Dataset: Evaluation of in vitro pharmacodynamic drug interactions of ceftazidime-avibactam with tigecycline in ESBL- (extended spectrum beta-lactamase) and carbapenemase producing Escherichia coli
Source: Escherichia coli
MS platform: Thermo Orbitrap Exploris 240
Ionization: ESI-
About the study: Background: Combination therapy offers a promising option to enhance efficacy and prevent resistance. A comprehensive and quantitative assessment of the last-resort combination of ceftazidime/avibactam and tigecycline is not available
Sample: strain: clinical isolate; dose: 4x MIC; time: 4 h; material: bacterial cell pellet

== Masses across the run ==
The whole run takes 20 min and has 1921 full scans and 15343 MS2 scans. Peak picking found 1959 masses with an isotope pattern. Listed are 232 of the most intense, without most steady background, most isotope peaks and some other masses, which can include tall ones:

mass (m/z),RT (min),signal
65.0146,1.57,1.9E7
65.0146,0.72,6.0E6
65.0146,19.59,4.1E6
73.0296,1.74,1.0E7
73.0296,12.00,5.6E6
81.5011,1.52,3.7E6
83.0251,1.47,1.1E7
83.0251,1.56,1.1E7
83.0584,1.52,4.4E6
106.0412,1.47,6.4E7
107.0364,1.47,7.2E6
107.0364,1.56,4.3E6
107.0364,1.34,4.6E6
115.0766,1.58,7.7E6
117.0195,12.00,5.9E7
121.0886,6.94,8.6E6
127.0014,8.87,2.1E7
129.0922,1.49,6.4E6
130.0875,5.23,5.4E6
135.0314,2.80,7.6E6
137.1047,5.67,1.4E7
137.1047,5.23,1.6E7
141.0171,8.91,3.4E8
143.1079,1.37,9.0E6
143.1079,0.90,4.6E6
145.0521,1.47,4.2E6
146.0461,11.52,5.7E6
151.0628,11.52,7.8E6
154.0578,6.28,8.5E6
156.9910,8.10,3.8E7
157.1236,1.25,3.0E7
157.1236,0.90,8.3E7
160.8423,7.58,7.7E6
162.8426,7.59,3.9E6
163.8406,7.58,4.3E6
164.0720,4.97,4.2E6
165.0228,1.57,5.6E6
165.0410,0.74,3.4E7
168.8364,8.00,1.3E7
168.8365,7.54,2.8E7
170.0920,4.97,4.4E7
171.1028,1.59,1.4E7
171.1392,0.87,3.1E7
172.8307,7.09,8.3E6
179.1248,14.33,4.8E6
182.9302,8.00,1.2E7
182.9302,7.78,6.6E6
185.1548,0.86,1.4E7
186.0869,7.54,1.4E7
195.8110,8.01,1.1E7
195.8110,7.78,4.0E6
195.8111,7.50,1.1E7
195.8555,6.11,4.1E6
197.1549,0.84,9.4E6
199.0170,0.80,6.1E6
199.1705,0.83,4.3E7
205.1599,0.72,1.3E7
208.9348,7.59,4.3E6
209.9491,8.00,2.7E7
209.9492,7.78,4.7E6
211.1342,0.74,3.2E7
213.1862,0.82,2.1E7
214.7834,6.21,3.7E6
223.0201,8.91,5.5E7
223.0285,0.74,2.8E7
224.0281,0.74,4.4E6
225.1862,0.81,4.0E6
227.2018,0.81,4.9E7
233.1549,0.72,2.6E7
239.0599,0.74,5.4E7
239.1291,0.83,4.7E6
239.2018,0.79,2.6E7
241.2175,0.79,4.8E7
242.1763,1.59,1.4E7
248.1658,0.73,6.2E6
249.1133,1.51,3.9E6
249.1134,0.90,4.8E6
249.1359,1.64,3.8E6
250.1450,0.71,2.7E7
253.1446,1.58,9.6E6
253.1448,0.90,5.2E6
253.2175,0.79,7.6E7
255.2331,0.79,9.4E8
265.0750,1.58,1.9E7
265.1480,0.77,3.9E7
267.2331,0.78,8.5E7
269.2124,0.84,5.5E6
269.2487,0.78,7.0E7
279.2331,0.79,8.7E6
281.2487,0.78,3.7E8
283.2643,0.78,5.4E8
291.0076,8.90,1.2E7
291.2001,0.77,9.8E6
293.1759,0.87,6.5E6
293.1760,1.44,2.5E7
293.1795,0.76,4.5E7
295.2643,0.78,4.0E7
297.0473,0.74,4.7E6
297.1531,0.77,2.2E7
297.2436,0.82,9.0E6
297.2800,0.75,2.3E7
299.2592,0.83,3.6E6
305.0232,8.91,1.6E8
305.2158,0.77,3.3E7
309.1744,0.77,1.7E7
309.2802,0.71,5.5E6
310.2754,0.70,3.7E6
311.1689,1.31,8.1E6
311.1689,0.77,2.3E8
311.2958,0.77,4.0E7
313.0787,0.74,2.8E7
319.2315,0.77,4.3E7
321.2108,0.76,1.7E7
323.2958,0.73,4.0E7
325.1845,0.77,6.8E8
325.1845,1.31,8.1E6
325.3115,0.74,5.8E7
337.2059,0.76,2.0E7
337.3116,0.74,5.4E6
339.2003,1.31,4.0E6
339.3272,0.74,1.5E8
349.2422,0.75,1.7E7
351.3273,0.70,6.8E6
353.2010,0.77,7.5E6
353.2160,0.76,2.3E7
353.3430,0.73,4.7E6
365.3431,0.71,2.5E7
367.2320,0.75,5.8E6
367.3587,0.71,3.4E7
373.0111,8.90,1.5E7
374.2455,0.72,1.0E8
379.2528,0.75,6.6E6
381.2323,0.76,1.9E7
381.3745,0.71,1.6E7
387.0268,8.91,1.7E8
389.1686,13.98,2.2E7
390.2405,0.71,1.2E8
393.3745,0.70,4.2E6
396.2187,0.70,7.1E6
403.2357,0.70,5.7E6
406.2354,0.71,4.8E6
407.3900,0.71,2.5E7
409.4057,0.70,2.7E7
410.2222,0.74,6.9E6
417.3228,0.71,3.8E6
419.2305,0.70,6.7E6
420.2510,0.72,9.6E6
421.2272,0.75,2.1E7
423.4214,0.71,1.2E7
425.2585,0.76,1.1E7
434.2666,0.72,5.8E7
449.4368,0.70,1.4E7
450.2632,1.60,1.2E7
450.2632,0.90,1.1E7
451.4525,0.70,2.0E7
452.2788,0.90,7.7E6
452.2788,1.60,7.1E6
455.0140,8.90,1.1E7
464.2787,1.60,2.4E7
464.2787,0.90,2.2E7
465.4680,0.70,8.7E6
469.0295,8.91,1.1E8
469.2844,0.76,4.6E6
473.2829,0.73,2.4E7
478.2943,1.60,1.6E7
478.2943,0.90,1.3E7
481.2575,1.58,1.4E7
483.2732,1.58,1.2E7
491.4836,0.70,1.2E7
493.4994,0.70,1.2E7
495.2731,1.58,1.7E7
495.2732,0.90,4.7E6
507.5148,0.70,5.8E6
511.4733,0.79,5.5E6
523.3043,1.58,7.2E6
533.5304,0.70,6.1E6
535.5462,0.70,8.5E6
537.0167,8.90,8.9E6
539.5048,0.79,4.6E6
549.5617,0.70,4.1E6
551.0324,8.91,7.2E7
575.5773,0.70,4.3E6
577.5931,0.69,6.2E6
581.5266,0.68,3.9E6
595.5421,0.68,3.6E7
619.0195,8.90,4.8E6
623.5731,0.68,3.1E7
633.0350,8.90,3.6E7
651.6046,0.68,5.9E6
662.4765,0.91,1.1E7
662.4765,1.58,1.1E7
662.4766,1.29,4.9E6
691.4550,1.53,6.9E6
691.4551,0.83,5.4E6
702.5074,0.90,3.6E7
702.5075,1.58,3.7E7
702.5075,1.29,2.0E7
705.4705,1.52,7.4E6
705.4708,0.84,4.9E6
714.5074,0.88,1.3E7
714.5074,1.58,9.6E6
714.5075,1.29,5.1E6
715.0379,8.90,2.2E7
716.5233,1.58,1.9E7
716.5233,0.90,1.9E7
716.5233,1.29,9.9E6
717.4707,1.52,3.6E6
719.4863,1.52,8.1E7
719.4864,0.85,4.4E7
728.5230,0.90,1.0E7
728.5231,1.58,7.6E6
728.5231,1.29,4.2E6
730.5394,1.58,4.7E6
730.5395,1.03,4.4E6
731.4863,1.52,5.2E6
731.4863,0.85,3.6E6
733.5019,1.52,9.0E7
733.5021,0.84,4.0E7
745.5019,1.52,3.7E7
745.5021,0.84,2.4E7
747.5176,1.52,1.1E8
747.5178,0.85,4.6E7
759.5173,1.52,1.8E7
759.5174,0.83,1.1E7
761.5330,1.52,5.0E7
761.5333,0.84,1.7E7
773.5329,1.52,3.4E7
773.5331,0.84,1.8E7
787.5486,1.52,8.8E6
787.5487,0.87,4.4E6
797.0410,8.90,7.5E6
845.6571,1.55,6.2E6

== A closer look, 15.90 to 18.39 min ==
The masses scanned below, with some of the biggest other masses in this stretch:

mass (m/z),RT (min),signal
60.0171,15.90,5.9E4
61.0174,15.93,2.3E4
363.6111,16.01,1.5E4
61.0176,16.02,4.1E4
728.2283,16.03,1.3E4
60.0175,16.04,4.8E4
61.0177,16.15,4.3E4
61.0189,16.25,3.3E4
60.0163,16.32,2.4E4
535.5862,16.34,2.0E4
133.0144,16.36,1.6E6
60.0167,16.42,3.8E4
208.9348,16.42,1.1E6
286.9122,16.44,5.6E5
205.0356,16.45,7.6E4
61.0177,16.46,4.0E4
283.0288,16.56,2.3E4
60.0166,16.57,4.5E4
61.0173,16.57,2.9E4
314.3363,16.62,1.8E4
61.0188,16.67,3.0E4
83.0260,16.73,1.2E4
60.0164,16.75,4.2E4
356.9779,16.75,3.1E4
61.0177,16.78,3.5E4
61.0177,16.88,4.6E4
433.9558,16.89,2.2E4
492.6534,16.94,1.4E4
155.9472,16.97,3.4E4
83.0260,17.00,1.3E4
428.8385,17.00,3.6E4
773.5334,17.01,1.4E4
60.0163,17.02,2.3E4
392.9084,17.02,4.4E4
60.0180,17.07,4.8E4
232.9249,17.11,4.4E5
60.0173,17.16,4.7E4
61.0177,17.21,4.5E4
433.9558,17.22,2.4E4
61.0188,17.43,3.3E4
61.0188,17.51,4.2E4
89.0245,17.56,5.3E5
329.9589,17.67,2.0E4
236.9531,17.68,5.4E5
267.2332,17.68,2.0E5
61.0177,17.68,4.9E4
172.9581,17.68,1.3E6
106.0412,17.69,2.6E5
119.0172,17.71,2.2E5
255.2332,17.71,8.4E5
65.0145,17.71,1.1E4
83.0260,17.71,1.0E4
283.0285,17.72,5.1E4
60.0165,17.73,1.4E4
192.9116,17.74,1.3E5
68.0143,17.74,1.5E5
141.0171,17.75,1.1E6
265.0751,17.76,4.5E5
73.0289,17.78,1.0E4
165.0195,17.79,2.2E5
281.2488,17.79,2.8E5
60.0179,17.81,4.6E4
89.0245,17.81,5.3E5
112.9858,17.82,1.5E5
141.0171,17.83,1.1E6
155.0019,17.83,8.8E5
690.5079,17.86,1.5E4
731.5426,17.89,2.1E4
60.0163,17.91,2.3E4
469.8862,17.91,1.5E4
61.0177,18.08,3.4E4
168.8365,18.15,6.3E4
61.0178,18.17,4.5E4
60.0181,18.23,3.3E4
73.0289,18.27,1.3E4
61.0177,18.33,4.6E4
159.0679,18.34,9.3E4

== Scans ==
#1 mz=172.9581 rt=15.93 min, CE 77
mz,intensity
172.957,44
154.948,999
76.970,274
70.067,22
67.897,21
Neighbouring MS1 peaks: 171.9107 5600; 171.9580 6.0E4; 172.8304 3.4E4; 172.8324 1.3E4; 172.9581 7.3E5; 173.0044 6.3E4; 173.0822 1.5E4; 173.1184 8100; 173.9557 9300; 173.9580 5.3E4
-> Best ion formula, uncertain: C2H5O5S2-.
Peak formulas, by exact mass:
- 76.970: CHO2S- loss of CH4O3S
- 154.948: C2H3O4S2- loss of H2O
- 172.957: precursor

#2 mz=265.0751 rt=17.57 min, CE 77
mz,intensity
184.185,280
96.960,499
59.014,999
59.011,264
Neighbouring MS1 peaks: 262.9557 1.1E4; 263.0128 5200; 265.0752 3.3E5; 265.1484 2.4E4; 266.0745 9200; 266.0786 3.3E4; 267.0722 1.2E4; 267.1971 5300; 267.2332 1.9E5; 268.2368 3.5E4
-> The ion is C10H17O6S-.
Peak formulas, by exact mass:
- 59.014: C2H3O2-
- 96.960: HO4S-

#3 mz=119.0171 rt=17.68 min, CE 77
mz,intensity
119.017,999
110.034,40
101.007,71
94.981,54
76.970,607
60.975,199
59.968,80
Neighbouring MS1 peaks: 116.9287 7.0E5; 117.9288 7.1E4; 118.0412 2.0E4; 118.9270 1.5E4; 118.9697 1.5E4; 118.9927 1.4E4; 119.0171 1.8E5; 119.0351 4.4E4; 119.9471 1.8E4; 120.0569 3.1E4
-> Best ion formula, uncertain: C4H7O2S-. Likely class: Sulfonyls.
Peak formulas, by exact mass:
- 60.975: CHOS- loss of C3H6O
- 76.970: CHO2S- loss of C3H6
- 101.007: C4H5OS- loss of H2O
- 119.017: precursor

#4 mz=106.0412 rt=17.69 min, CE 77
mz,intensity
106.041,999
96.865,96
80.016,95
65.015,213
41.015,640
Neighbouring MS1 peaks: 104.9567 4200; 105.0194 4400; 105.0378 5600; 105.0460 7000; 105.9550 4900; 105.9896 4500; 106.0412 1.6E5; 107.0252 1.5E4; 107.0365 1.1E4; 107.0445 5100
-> Likely formula C5H5N3 ([M-H]-, ion C5H4N3-).
Peak formulas, by exact mass:
- 65.015: C3HN2- loss of C2H3N
- 106.041: precursor

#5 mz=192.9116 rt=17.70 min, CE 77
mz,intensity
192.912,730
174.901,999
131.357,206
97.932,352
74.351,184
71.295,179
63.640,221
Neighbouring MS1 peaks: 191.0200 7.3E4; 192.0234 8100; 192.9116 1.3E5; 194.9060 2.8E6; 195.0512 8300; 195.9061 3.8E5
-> Reads as inorganic or metal-containing ion. This scan alone may not settle the call.

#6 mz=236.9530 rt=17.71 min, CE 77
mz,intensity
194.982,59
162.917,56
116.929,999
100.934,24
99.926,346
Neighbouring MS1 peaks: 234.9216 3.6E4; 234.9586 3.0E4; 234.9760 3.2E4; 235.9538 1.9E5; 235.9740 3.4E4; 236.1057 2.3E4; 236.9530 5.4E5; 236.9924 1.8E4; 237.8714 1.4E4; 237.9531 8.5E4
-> Reads as metal adduct ion.

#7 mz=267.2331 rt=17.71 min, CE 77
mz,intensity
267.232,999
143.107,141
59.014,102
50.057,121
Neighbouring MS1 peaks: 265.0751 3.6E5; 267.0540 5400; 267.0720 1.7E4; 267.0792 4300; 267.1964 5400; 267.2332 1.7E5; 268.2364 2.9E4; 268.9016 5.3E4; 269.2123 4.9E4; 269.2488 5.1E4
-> The ion is C17H31O2-.
Peak formulas, by exact mass:
- 59.014: C2H3O2-
- 143.107: C8H15O2-
- 267.232: precursor

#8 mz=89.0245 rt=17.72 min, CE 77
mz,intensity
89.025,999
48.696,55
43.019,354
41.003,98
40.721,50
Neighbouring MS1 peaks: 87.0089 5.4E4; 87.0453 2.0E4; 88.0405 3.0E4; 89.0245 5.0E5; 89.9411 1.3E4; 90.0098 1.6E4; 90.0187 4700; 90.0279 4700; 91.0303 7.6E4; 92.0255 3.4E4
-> The ion is C3H5O3-.
Peak formulas, by exact mass:
- 41.003: C2HO- loss of CH4O2
- 43.019: C2H3O- loss of CH2O2
- 89.025: precursor

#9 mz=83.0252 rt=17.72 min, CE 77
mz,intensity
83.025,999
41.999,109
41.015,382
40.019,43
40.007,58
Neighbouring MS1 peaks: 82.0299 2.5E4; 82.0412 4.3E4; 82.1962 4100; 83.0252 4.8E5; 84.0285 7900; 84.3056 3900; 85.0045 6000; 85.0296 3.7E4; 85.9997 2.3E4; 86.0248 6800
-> Likely formula C3H4N2O ([M-H]-, ion C3H3N2O-).
Peak formulas, by exact mass:
- 40.019: C2H2N- loss of HNCO
- 41.999: CNO- loss of C2H3N
- 83.025: precursor
Ranked candidates for C3H4N2O [M-H]-:
- 0.31 N-cyanoacetamide, CC(=O)NC#N
- 0.69 not listed

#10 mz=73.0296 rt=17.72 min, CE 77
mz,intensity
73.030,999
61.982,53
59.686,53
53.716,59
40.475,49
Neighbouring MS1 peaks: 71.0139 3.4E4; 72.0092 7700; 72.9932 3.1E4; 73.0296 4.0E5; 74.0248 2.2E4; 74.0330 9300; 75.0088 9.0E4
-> The ion is C3H5O2-. This scan alone may not settle the call.

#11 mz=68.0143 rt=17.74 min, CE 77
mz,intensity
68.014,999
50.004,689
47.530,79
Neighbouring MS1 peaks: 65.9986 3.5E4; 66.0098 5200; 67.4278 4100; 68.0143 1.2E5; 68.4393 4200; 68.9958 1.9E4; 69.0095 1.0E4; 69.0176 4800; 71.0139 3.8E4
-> Likely formula C3H3NO ([M-H]-, ion C3H2NO-). This scan alone may not settle the call.
Peak formulas, by exact mass:
- 50.004: C3N- loss of H2O
- 68.014: precursor
Ranked candidates for C3H3NO [M-H]-:
- 0.04 2-aminocycloprop-2-en-1-one, Nc1cc1=O
- 0.04 Propiolamide, C#CC(N)=O
- 0.03 Acetyl cyanide, CC(=O)C#N
- 0.89 not listed

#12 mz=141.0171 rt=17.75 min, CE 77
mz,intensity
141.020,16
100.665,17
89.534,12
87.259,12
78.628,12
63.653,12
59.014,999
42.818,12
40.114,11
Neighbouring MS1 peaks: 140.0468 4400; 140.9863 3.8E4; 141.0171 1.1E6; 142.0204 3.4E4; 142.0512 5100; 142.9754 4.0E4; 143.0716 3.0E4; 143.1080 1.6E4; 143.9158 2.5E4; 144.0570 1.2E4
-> Best ion formula, uncertain: C4H6NaO4-. This ion alone may not settle the call.
Peak formulas, by exact mass:
- 59.014: C2H3O2- loss of C2H3NaO2

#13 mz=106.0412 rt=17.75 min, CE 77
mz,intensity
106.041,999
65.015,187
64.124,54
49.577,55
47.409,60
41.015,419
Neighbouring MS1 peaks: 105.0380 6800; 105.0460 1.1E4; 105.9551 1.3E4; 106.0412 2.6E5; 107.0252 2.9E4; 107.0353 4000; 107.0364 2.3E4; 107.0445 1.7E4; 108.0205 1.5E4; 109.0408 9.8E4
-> Likely formula C5H5N3 ([M-H]-, ion C5H4N3-).
Peak formulas, by exact mass:
- 65.015: C3HN2- loss of C2H3N
- 106.041: precursor
Ranked candidates for C5H5N3 [M-H]-:
- 0.10 5-ethynyl-1H-imidazol-2-amine, C#Cc1cnc(N)[nH]1
- 0.04 CC(CC#N)=NC#N (in silico)
- 0.86 not listed

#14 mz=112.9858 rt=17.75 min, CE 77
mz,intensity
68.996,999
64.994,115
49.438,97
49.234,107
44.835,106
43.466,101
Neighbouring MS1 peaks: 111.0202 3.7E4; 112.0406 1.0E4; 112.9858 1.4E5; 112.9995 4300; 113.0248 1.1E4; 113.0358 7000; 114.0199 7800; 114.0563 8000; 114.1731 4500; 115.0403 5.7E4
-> Likely formula C2HF3O2 ([M-H]-, ion C2F3O2-). Likely class: Carboxylic acids and derivatives. This scan alone may not settle the call.
Peak formulas, by exact mass:
- 68.996: CF3- loss of CO2
Ranked candidates for C2HF3O2 [M-H]-:
- 0.48 Trifluoroacetic acid, O=C(O)C(F)(F)F
- 0.09 2,2-difluoro-2-hydroxyacetyl fluoride, O=C(F)C(O)(F)F
- 0.04 3,3,4-trifluorodioxetane, FC1OOC1(F)F
- 0.39 not listed

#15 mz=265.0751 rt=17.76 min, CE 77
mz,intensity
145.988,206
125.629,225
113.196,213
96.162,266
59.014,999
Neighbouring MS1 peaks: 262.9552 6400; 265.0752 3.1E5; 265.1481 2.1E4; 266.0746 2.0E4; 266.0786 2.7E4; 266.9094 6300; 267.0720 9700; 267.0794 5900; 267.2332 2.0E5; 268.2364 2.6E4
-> The ion is C10H17O6S-. This scan alone may not settle the call.
Peak formulas, by exact mass:
- 59.014: C2H3O2-

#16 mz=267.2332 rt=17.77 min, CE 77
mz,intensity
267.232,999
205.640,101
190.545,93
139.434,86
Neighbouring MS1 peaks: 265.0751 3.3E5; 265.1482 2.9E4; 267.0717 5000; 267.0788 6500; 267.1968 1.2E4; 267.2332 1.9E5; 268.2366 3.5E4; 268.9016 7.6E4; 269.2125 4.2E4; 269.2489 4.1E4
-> The ion is C17H31O2-. This scan alone may not settle the call.

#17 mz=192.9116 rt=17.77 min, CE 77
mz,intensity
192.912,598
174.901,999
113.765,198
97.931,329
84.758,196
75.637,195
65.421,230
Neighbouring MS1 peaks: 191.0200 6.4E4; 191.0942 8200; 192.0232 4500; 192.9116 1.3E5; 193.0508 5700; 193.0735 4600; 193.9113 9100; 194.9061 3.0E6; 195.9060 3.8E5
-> Reads as inorganic or metal-containing ion. This scan alone may not settle the call.

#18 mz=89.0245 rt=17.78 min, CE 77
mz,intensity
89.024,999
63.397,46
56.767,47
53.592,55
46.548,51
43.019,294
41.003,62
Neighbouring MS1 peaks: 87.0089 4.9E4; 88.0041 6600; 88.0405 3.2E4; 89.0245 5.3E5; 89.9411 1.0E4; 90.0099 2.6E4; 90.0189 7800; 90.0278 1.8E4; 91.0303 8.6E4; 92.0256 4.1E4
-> The ion is C3H5O3-.
Peak formulas, by exact mass:
- 41.003: C2HO- loss of CH4O2
- 43.019: C2H3O- loss of CH2O2
- 89.024: precursor

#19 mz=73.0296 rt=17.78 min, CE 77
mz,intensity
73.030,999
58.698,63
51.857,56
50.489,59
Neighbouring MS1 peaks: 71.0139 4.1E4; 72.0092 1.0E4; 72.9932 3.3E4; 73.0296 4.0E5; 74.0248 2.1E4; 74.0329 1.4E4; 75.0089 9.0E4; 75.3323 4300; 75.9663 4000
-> The ion is C3H5O2-. This scan alone may not settle the call.

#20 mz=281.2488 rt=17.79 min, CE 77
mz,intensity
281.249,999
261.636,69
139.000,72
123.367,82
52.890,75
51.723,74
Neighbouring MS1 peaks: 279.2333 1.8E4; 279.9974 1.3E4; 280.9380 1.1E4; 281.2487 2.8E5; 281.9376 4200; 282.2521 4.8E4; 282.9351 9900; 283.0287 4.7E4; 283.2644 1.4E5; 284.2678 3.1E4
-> The ion is C18H33O2-. This scan alone may not settle the call.

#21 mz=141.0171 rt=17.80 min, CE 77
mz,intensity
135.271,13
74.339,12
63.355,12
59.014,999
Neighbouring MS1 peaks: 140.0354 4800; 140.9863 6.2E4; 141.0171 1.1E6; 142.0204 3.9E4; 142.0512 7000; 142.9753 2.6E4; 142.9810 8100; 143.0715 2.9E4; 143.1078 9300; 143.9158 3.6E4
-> Best ion formula, uncertain: C4H6NaO4-. This ion alone may not settle the call.
Peak formulas, by exact mass:
- 59.014: C2H3O2- loss of C2H3NaO2

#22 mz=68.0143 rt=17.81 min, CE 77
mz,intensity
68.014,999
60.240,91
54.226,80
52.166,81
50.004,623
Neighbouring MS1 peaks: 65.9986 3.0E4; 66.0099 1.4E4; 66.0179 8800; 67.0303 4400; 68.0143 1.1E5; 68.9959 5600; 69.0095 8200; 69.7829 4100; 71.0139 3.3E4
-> Likely formula C3H3NO ([M-H]-, ion C3H2NO-). This scan alone may not settle the call.
Peak formulas, by exact mass:
- 50.004: C3N- loss of H2O
- 68.014: precursor

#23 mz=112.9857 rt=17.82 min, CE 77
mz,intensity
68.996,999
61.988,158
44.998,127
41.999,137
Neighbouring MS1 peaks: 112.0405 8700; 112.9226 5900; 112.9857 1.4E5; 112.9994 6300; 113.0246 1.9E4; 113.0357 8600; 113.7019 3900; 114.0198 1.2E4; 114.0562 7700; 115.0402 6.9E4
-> The ion is C2F3O2-. This scan alone may not settle the call.
Peak formulas, by exact mass:
- 68.996: CF3- loss of CO2

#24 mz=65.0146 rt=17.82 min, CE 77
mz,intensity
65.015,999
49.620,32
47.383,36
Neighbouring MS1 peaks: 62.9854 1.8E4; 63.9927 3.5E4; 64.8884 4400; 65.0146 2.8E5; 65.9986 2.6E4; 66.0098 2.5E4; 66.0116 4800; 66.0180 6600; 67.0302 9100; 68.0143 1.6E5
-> The ion is C3HN2-. This scan alone may not settle the call.

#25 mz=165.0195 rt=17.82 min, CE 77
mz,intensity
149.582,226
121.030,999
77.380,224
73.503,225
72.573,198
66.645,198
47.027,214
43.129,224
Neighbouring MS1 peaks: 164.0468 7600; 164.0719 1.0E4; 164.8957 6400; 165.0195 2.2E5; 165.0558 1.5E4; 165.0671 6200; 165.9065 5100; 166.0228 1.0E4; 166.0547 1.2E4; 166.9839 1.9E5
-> The ion is C8H5O4-. This scan alone may not settle the call. Much of the strong signal is not assigned to this ion.

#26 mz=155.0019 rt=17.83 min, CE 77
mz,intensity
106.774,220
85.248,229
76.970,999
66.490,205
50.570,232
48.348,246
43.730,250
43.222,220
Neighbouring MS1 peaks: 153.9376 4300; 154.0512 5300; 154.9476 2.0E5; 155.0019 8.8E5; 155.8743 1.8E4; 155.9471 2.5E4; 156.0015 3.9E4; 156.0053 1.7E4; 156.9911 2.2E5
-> Best ion formula, uncertain: C3H7O5S-. This scan alone may not settle the call.

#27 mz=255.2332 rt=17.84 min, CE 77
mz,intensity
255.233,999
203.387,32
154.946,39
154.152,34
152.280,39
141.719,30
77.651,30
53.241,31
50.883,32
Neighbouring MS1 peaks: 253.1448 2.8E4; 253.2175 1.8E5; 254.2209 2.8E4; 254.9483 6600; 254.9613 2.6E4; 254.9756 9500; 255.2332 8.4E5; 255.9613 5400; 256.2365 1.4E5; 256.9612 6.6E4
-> The ion is C16H31O2-. This scan alone may not settle the call.

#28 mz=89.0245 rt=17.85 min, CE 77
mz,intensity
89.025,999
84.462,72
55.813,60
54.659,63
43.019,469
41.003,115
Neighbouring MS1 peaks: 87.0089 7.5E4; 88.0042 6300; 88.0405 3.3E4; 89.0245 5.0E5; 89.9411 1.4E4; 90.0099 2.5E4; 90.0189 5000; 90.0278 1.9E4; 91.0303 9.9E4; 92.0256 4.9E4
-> The ion is C3H5O3-.
Peak formulas, by exact mass:
- 41.003: C2HO- loss of CH4O2
- 43.019: C2H3O- loss of CH2O2
- 89.025: precursor

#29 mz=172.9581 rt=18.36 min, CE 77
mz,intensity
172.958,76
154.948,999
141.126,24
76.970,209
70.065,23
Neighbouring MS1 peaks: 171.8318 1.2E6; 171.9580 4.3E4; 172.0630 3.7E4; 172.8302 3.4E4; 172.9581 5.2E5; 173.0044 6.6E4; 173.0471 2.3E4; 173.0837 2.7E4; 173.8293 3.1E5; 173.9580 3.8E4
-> Best ion formula, uncertain: C2H5O5S2-. This scan alone may not settle the call.
Peak formulas, by exact mass:
- 76.970: CHO2S- loss of CH4O3S
- 154.948: C2H3O4S2- loss of H2O
- 172.958: precursor

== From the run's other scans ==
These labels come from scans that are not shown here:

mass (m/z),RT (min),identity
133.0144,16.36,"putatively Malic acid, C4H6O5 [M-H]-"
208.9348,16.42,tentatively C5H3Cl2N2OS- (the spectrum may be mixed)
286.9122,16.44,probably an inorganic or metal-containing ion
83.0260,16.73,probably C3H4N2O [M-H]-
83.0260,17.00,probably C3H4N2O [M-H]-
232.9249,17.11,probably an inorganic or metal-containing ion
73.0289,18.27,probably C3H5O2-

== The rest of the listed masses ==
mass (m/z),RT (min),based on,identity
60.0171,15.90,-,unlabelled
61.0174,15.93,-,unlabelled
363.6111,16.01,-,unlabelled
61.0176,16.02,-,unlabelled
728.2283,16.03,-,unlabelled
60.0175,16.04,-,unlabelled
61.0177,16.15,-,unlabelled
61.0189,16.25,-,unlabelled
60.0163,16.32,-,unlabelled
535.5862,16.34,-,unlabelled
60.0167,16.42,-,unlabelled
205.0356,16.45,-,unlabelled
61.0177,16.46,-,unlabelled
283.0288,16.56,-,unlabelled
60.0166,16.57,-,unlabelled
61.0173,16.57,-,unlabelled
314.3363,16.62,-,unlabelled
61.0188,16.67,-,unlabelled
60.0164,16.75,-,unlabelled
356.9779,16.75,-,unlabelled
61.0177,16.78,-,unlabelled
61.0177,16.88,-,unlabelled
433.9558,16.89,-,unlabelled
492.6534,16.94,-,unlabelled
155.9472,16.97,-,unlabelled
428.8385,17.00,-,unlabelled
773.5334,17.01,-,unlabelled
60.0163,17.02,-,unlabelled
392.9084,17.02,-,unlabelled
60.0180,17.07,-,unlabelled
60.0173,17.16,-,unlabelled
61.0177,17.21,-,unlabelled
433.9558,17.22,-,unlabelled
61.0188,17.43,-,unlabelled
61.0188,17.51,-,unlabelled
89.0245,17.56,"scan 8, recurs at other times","C3H5O3- (perhaps background, or a peak's tail)"
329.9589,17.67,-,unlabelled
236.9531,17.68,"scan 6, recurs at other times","probably a metal adduct ion (perhaps background, or a peak's tail)"
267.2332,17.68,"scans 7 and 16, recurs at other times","C17H31O2- (perhaps background, or a peak's tail)"
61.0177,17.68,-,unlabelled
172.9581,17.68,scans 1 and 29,tentatively C2H5O5S2-
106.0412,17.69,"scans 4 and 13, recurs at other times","probably C5H5N3 [M-H]- (perhaps background, or a peak's tail)"
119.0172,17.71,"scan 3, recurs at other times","tentatively C4H7O2S- (perhaps background, or a peak's tail)"
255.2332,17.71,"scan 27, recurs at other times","probably C16H31O2- (perhaps background, or a peak's tail)"
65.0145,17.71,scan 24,probably C3HN2-
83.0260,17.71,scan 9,probably C3H4N2O [M-H]-
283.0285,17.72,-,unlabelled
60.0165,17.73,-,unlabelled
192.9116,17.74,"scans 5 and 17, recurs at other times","probably an inorganic or metal-containing ion (perhaps background, or a peak's tail)"
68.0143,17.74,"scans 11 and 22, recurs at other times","probably C3H3NO [M-H]- (perhaps background, or a peak's tail)"
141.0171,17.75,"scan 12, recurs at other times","tentatively C4H6NaO4- (perhaps background, or a peak's tail)"
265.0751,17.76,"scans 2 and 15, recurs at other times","C10H17O6S- (perhaps background, or a peak's tail)"
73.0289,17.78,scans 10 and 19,probably C3H5O2-
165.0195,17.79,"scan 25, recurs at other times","probably C8H5O4- (the spectrum may be mixed) (perhaps background, or a peak's tail)"
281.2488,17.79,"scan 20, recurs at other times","probably C18H33O2- (perhaps background, or a peak's tail)"
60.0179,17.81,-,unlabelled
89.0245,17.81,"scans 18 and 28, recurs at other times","C3H5O3- (perhaps background, or a peak's tail)"
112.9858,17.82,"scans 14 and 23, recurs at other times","probably C2HF3O2 [M-H]- (perhaps background, or a peak's tail)"
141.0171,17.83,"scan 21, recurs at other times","tentatively C4H6NaO4- (perhaps background, or a peak's tail)"
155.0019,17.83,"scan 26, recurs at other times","tentatively C3H7O5S- (perhaps background, or a peak's tail)"
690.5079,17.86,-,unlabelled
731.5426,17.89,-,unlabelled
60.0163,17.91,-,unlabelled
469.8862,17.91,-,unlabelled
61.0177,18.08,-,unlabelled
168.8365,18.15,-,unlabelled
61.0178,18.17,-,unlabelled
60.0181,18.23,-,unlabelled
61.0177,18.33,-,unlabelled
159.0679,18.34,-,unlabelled